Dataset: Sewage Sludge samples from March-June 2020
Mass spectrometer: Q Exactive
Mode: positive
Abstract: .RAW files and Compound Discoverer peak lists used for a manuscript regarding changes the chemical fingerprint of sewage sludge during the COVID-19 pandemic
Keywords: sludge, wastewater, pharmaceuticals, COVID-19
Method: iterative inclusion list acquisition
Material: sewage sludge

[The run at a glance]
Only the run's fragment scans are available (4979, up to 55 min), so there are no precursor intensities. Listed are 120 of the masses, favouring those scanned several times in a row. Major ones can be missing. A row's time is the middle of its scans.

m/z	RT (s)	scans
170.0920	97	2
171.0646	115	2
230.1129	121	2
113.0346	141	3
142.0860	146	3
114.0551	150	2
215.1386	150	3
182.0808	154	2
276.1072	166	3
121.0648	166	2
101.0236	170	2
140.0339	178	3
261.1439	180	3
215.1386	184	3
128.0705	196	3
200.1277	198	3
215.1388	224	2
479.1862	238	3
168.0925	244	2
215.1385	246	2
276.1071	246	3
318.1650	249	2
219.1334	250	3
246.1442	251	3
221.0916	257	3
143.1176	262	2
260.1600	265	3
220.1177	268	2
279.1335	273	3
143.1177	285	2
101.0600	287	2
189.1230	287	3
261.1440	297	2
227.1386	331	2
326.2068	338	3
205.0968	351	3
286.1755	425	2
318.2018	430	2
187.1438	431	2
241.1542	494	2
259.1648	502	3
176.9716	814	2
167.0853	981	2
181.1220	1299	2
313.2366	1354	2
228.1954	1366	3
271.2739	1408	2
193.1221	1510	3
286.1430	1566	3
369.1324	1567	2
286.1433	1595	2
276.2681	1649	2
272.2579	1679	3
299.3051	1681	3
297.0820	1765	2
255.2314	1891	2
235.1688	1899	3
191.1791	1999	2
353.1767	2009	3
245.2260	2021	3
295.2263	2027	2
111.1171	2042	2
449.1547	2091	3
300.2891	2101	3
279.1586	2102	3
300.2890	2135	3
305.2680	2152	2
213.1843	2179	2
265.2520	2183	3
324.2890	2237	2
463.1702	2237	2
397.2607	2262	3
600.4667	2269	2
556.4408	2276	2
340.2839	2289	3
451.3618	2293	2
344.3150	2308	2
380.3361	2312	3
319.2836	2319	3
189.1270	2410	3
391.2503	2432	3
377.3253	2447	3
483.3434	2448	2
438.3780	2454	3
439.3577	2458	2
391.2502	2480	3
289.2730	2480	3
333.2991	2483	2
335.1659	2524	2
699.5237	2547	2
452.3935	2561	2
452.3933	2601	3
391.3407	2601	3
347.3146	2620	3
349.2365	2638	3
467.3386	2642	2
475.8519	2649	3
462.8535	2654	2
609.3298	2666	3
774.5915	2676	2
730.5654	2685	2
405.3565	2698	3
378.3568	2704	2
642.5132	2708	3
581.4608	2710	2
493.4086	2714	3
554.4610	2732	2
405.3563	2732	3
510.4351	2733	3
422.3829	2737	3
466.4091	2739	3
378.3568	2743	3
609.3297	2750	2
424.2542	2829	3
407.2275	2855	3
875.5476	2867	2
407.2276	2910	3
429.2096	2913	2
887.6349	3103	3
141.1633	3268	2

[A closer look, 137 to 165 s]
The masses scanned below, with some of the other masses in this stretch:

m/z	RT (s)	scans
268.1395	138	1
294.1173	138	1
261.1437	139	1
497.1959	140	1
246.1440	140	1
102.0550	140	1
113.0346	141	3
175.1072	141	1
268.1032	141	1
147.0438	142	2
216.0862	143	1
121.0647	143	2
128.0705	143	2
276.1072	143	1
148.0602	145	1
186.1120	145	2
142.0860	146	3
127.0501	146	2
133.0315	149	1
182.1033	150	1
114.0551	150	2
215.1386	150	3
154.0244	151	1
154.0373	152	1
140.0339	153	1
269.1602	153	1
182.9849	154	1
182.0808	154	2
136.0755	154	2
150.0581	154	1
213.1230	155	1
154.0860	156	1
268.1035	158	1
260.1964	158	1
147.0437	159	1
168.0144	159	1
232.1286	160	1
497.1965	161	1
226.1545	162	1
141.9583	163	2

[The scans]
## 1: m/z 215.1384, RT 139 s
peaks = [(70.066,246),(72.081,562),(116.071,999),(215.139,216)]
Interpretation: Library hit: Valylproline; C10H18N2O3; [M+H]+; CC(C)C(N)C(=O)N1CCCC1C(=O)O. Belongs to Carboxylic acids and derivatives.
Fragment ions:
- 215.139 = C10H19N2O3+ (precursor)
- 116.071 = C5H10NO2+ (*N1CCCC1C(=O)O)
- 72.081 = C4H10N+ valine immonium
- 70.066 = C4H8N+ pyrrolinium (proline/pyrrolidine immonium)

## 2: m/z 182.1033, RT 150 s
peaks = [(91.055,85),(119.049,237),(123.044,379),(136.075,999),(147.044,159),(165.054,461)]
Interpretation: Small ions: 123.044 C7H7O2+.

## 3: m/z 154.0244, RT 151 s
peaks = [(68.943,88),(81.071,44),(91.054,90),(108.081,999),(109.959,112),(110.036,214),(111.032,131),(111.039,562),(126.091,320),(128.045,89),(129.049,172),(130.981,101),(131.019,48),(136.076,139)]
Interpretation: Tentative composition C5H4N3O3+. This spectrum alone may not be enough to confirm it.

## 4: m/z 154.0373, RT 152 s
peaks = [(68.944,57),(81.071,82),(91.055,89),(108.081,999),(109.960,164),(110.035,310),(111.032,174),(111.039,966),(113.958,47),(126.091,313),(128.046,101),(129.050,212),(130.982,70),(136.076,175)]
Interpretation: Precursor loses HNCO to 111.032. Small ions: 110.035 C4H4N3O+.

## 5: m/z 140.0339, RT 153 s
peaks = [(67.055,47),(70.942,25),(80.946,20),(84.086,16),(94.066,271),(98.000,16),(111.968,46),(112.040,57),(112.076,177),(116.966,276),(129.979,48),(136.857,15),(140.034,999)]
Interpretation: Tentative composition C6H6NO3+. This spectrum alone may not be enough to confirm it.

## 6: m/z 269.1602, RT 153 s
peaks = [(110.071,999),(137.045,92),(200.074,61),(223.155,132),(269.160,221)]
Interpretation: Likely Histidinyl-Isoleucine, CCC(C)C(NC(=O)C(N)Cc1c[nH]cn1)C(=O)O or a close isomer (C12H20N4O3, [M+H]+). Likely class: Carboxylic acids and derivatives.
Fragment ions:
- 269.160 = C12H21N4O3+ (precursor)
- 223.155 = C11H19N4O+ loss of CH2O2
- 110.071 = C5H8N3+ loss of C7H13NO3

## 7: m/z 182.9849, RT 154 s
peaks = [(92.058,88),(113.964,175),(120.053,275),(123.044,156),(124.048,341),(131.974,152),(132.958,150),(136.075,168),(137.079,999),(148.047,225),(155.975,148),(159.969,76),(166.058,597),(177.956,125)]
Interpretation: Likely inorganic or metal-containing ion. This scan alone may not settle the call.

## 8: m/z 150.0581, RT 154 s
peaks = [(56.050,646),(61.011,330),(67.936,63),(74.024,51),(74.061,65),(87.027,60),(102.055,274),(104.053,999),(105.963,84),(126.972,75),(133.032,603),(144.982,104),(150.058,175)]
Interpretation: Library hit: Methionine; C5H11NO2S; [M+H]+; CSCCC(N)C(=O)O. A positional isomer or stereoisomer could give the same spectrum. (Organic acids and derivatives > Carboxylic acids and derivatives).
Fragment ions:
- 150.058 = C5H12NO2S+ (precursor)
- 133.032 = C5H9O2S+ loss of NH3
- 104.053 = C4H10NS+ loss of CH2O2
- 102.055 = C4H8NO2+ loss of CH4S
- 87.027 = C4H7S+ loss of CH5NO2
- 74.061 = C3H8NO+ loss of C2H4OS
- 74.024 = C2H4NO2+ loss of C3H8S
- 61.011 = C2H5S+ loss of C3H7NO2
- 56.050 = C3H6N+ loss of C2H6O2S

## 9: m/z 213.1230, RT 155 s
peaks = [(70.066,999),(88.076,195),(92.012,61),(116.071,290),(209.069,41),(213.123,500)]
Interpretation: [M+H]+ of C10H16N2O3; a weak lead is Pro-Pro, O=C(O)C1CCCN1C(=O)C1CCCN1 or something close to it. Likely class: Carboxylic acids and derivatives.
Fragment ions:
- 213.123 = C10H17N2O3+ (precursor)
- 116.071 = C5H10NO2+ loss of C5H7NO
- 88.076 = C4H10NO+ loss of C6H7NO2
- 70.066 = C4H8N+ loss of C6H9NO3

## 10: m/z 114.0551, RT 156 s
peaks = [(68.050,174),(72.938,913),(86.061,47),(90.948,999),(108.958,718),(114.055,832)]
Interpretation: Tentative composition C5H8NO2+. Some main peaks are unassigned, so the spectrum may be mixed.

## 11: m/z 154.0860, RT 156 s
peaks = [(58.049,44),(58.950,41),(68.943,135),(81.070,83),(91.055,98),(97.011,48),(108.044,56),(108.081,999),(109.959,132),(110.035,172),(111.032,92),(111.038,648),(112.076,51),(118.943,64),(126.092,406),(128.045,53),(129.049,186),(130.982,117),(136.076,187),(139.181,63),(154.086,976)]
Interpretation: Composition C8H12NO2+; not identified further.
Fragment ions:
- 154.086 = C8H12NO2+ (precursor)
- 136.076 = C8H10NO+ loss of H2O
- 126.092 = C7H12NO+ loss of CO
- 112.076 = C6H10NO+ loss of C2H2O
- 108.081 = C7H10N+ loss of CH2O2
- 108.044 = C6H6NO+ loss of C2H6O
- 91.055 = C7H7+ loss of CH5NO2
- 81.070 = C6H9+ loss of C2H3NO2

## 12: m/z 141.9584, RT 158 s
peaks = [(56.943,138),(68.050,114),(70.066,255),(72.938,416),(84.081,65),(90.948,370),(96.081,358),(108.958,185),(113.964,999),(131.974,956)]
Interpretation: Likely inorganic or metal-containing ion.

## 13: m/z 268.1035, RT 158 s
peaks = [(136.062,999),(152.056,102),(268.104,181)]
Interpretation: [M+H]+ of C10H13N5O4; best candidate, uncertain: Adenosine, Nc1ncnc2c1ncn2C1OC(CO)C(O)C1O. Likely class: Purine nucleosides.
Fragment ions:
- 268.104 = C10H14N5O4+ (precursor)
- 152.056 = C5H6N5O+ loss of C5H8O3
- 136.062 = C5H6N5+ loss of C5H8O4
Ranked candidates for C10H13N5O4 [M+H]+:
- Adenosine, Nc1ncnc2c1ncn2C1OC(CO)C(O)C1O 67%
- none of these 33%

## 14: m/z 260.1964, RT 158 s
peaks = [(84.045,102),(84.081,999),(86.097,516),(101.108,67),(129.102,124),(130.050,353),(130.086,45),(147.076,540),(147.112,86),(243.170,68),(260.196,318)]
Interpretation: Likely formula C12H25N3O3 ([M+H]+, ion C12H26N3O3+). Likely class: Carboxylic acids and derivatives.
Fragment ions:
- 260.196 = C12H26N3O3+ (precursor)
- 243.170 = C12H23N2O3+ loss of NH3
- 147.112 = C6H15N2O2+ loss of C6H11NO
- 147.076 = C5H11N2O3+ loss of C7H15N
- 130.086 = C6H12NO2+ loss of C6H14N2O
- 130.050 = C5H8NO3+ loss of C7H18N2
- 129.102 = C6H13N2O+ loss of C6H13NO2
- 101.108 = C5H13N2+ loss of C7H13NO3
- 86.097 = C5H12N+ loss of C7H14N2O3
- 84.081 = C5H10N+ loss of C7H16N2O3
- 84.045 = C4H6NO+ loss of C8H20N2O2
Ranked candidates for C12H25N3O3 [M+H]+:
- Lysyl-Isoleucine, CCC(C)C(NC(=O)C(N)CCCCN)C(=O)O 9%
- isoleucyl-lysine, CCC(C)C(N)C(=O)NC(CCCCN)C(=O)O 5%
- H-Lys-Leu-OH, CC(C)CC(NC(=O)C(N)CCCCN)C(=O)O 5%
- 6-amino-2-(2-aminohexanoylamino)hexanoic acid, CCCCC(N)C(=O)NC(CCCCN)C(=O)O 3%
- none of these 78%

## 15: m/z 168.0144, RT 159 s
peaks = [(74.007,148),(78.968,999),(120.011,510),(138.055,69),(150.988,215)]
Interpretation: [M+H]+ of C4H9NO2S2, probably S-Methylthiocysteine, CSSCC(N)C(=O)O. Likely class: Carboxylic acids and derivatives.
Fragment ions:
- 150.988 = C4H7O2S2+ loss of NH3
- 120.011 = C3H6NO2S+ loss of CH4S
- 78.968 = CH3S2+ loss of C3H7NO2
- 74.007 = C2H4NS+ loss of C2H6O2S
Ranked candidates for C4H9NO2S2 [M+H]+:
- S-Methylthiocysteine, CSSCC(N)C(=O)O 74%
- none of these 26%

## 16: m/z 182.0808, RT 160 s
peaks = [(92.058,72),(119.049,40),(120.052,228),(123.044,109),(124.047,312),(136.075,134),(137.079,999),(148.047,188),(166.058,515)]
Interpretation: Composition C9H12NO3+; not identified further. Some main peaks are unassigned, so the spectrum may be mixed.

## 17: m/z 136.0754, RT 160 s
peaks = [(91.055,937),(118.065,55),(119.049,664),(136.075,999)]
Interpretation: Composition C8H10NO+; not identified further. Possibly formed in the source.
Fragment ions:
- 136.075 = C8H10NO+ (precursor)
- 119.049 = C8H7O+ loss of NH3
- 118.065 = C8H8N+ loss of H2O
- 91.055 = C7H7+ loss of CH3NO

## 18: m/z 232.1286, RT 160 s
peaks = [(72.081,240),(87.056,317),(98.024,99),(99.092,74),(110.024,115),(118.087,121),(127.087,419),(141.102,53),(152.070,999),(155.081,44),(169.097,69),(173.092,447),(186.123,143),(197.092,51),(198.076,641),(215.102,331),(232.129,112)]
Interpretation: Likely formula C9H17N3O4 ([M+H]+, ion C9H18N3O4+). Likely class: Carboxylic acids and derivatives.
Fragment ions:
- 232.129 = C9H18N3O4+ (precursor)
- 197.092 = C9H13N2O3+ loss of H2O + NH3
- 173.092 = C7H13N2O3+ loss of C2H5NO
- 169.097 = C8H13N2O2+ loss of CH5NO2
- 155.081 = C7H11N2O2+ loss of C2H7NO2
- 152.070 = C8H10NO2+
- 141.102 = C7H13N2O+ loss of C2H5NO3
- 127.087 = C6H11N2O+ loss of C3H7NO3
- 118.087 = C5H12NO2+ loss of C4H6N2O2
- 110.024 = C5H4NO2+
- 99.092 = C5H11N2+ loss of C4H7NO4
- 98.024 = C4H4NO2+ loss of C5H14N2O2
- 87.056 = C3H7N2O+ loss of C6H11NO3
- 72.081 = C4H10N+ loss of C5H8N2O4
Ranked candidates for C9H17N3O4 [M+H]+:
- Asn-Val, CC(C)C(NC(=O)C(N)CC(N)=O)C(=O)O 32%
- none of these 68%

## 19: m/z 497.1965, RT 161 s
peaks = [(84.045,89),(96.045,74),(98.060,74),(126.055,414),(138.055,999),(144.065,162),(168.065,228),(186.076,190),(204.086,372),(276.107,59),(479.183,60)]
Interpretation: [M+H]+, C19H32N2O13, O=C(C)NC1C(O)OC(CO)C(OC2OC(CO)C(O)C(O)C2NC(C)=O)C1OC(C)C(=O)O, (NAG)(NAM)-None [level 2]. (Organic oxygen compounds / Organooxygen compounds).
Fragment ions:
- 276.107 = C11H18NO7+ (*C1C(CO)OC(O)C(NC(C)=O)C1OC(C)C(=O)O)
- 204.086 = C8H14NO5+ HexNAc oxonium
- 186.076 = C8H12NO4+
- 168.065 = C8H10NO3+
- 144.065 = C6H10NO3+
- 138.055 = C7H8NO2+
- 126.055 = C6H8NO2+
- 98.060 = C5H8NO+
- 84.045 = C4H6NO+

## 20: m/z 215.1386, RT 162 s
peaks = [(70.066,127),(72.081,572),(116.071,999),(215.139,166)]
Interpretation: Likely Valylproline, CC(C)C(N)C(=O)N1CCCC1C(=O)O or a close isomer (C10H18N2O3, [M+H]+). Likely class: Carboxylic acids and derivatives.
Fragment ions:
- 215.139 = C10H19N2O3+ (precursor)
- 116.071 = C5H10NO2+ loss of C5H9NO
- 72.081 = C4H10N+ loss of C6H9NO3
- 70.066 = C4H8N+ loss of C6H11NO3

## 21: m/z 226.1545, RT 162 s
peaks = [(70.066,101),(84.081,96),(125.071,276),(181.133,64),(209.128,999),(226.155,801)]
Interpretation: Likely formula C11H19N3O2 ([M+H]+, ion C11H20N3O2+). Likely class: Carboxylic acids and derivatives.
Fragment ions:
- 226.155 = C11H20N3O2+ (precursor)
- 209.128 = C11H17N2O2+ loss of NH3
- 181.133 = C10H17N2O+ loss of CH3NO
- 125.071 = C6H9N2O+ loss of C5H11NO
- 84.081 = C5H10N+ loss of C6H10N2O2
- 70.066 = C4H8N+ loss of C7H12N2O2

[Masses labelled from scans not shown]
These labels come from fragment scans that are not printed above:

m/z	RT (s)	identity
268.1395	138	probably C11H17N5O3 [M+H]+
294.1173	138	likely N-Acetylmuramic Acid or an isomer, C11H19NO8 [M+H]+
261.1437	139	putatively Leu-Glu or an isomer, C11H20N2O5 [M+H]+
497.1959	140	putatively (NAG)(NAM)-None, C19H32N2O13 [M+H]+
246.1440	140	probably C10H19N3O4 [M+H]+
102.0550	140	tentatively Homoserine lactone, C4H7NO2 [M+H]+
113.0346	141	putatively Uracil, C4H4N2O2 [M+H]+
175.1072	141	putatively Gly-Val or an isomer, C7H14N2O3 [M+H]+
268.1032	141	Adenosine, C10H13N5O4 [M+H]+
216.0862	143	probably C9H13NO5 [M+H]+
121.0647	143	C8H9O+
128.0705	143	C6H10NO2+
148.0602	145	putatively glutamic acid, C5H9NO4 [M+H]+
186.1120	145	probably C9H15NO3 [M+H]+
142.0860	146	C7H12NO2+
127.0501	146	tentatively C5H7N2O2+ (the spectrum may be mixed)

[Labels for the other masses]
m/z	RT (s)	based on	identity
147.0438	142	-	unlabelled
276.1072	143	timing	probably [M+H-H2O]+ of the molecule that gives 294.1173 (likely N-Acetylmuramic Acid or an isomer)
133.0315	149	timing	probably [M+H-NH3]+ of the molecule that gives 150.0581 (putatively Methionine)
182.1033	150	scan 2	unlabelled
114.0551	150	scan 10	tentatively C5H8NO2+ (the spectrum may be mixed)
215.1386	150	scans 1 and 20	putatively Valylproline, C10H18N2O3 [M+H]+
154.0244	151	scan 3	tentatively C5H4N3O3+
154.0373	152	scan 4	unlabelled
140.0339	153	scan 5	tentatively C6H6NO3+
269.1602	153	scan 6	likely Histidinyl-Isoleucine or an isomer, C12H20N4O3 [M+H]+
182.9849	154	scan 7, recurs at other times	probably an inorganic or metal-containing ion (perhaps background, or a peak's tail)
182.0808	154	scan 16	probably C9H12NO3+ (the spectrum may be mixed)
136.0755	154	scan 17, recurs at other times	C8H10NO+ (perhaps background, or a peak's tail)
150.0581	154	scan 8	putatively Methionine, C5H11NO2S [M+H]+
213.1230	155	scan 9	tentatively Pro-Pro or an isomer, C10H16N2O3 [M+H]+
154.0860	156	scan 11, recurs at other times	C8H12NO2+ (perhaps background, or a peak's tail)
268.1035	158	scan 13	tentatively Adenosine, C10H13N5O4 [M+H]+
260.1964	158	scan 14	probably C12H25N3O3 [M+H]+
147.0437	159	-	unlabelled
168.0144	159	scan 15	likely S-Methylthiocysteine, C4H9NO2S2 [M+H]+
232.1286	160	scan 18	probably C9H17N3O4 [M+H]+
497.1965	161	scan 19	putatively (NAG)(NAM)-None, C19H32N2O13 [M+H]+
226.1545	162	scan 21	probably C11H19N3O2 [M+H]+
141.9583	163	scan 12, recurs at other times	probably an inorganic or metal-containing ion (perhaps background, or a peak's tail)

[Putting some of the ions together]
- At 138 s, 2 masses probably come from one molecule, likely N-Acetylmuramic Acid or an isomer (C11H19NO8): 294.1173 [M+H]+ and 276.1072 [M+H-H2O]+.
- At 154 s, 2 masses probably come from one molecule, putatively Methionine (C5H11NO2S): 150.0581 [M+H]+ and 133.0315 [M+H-NH3]+.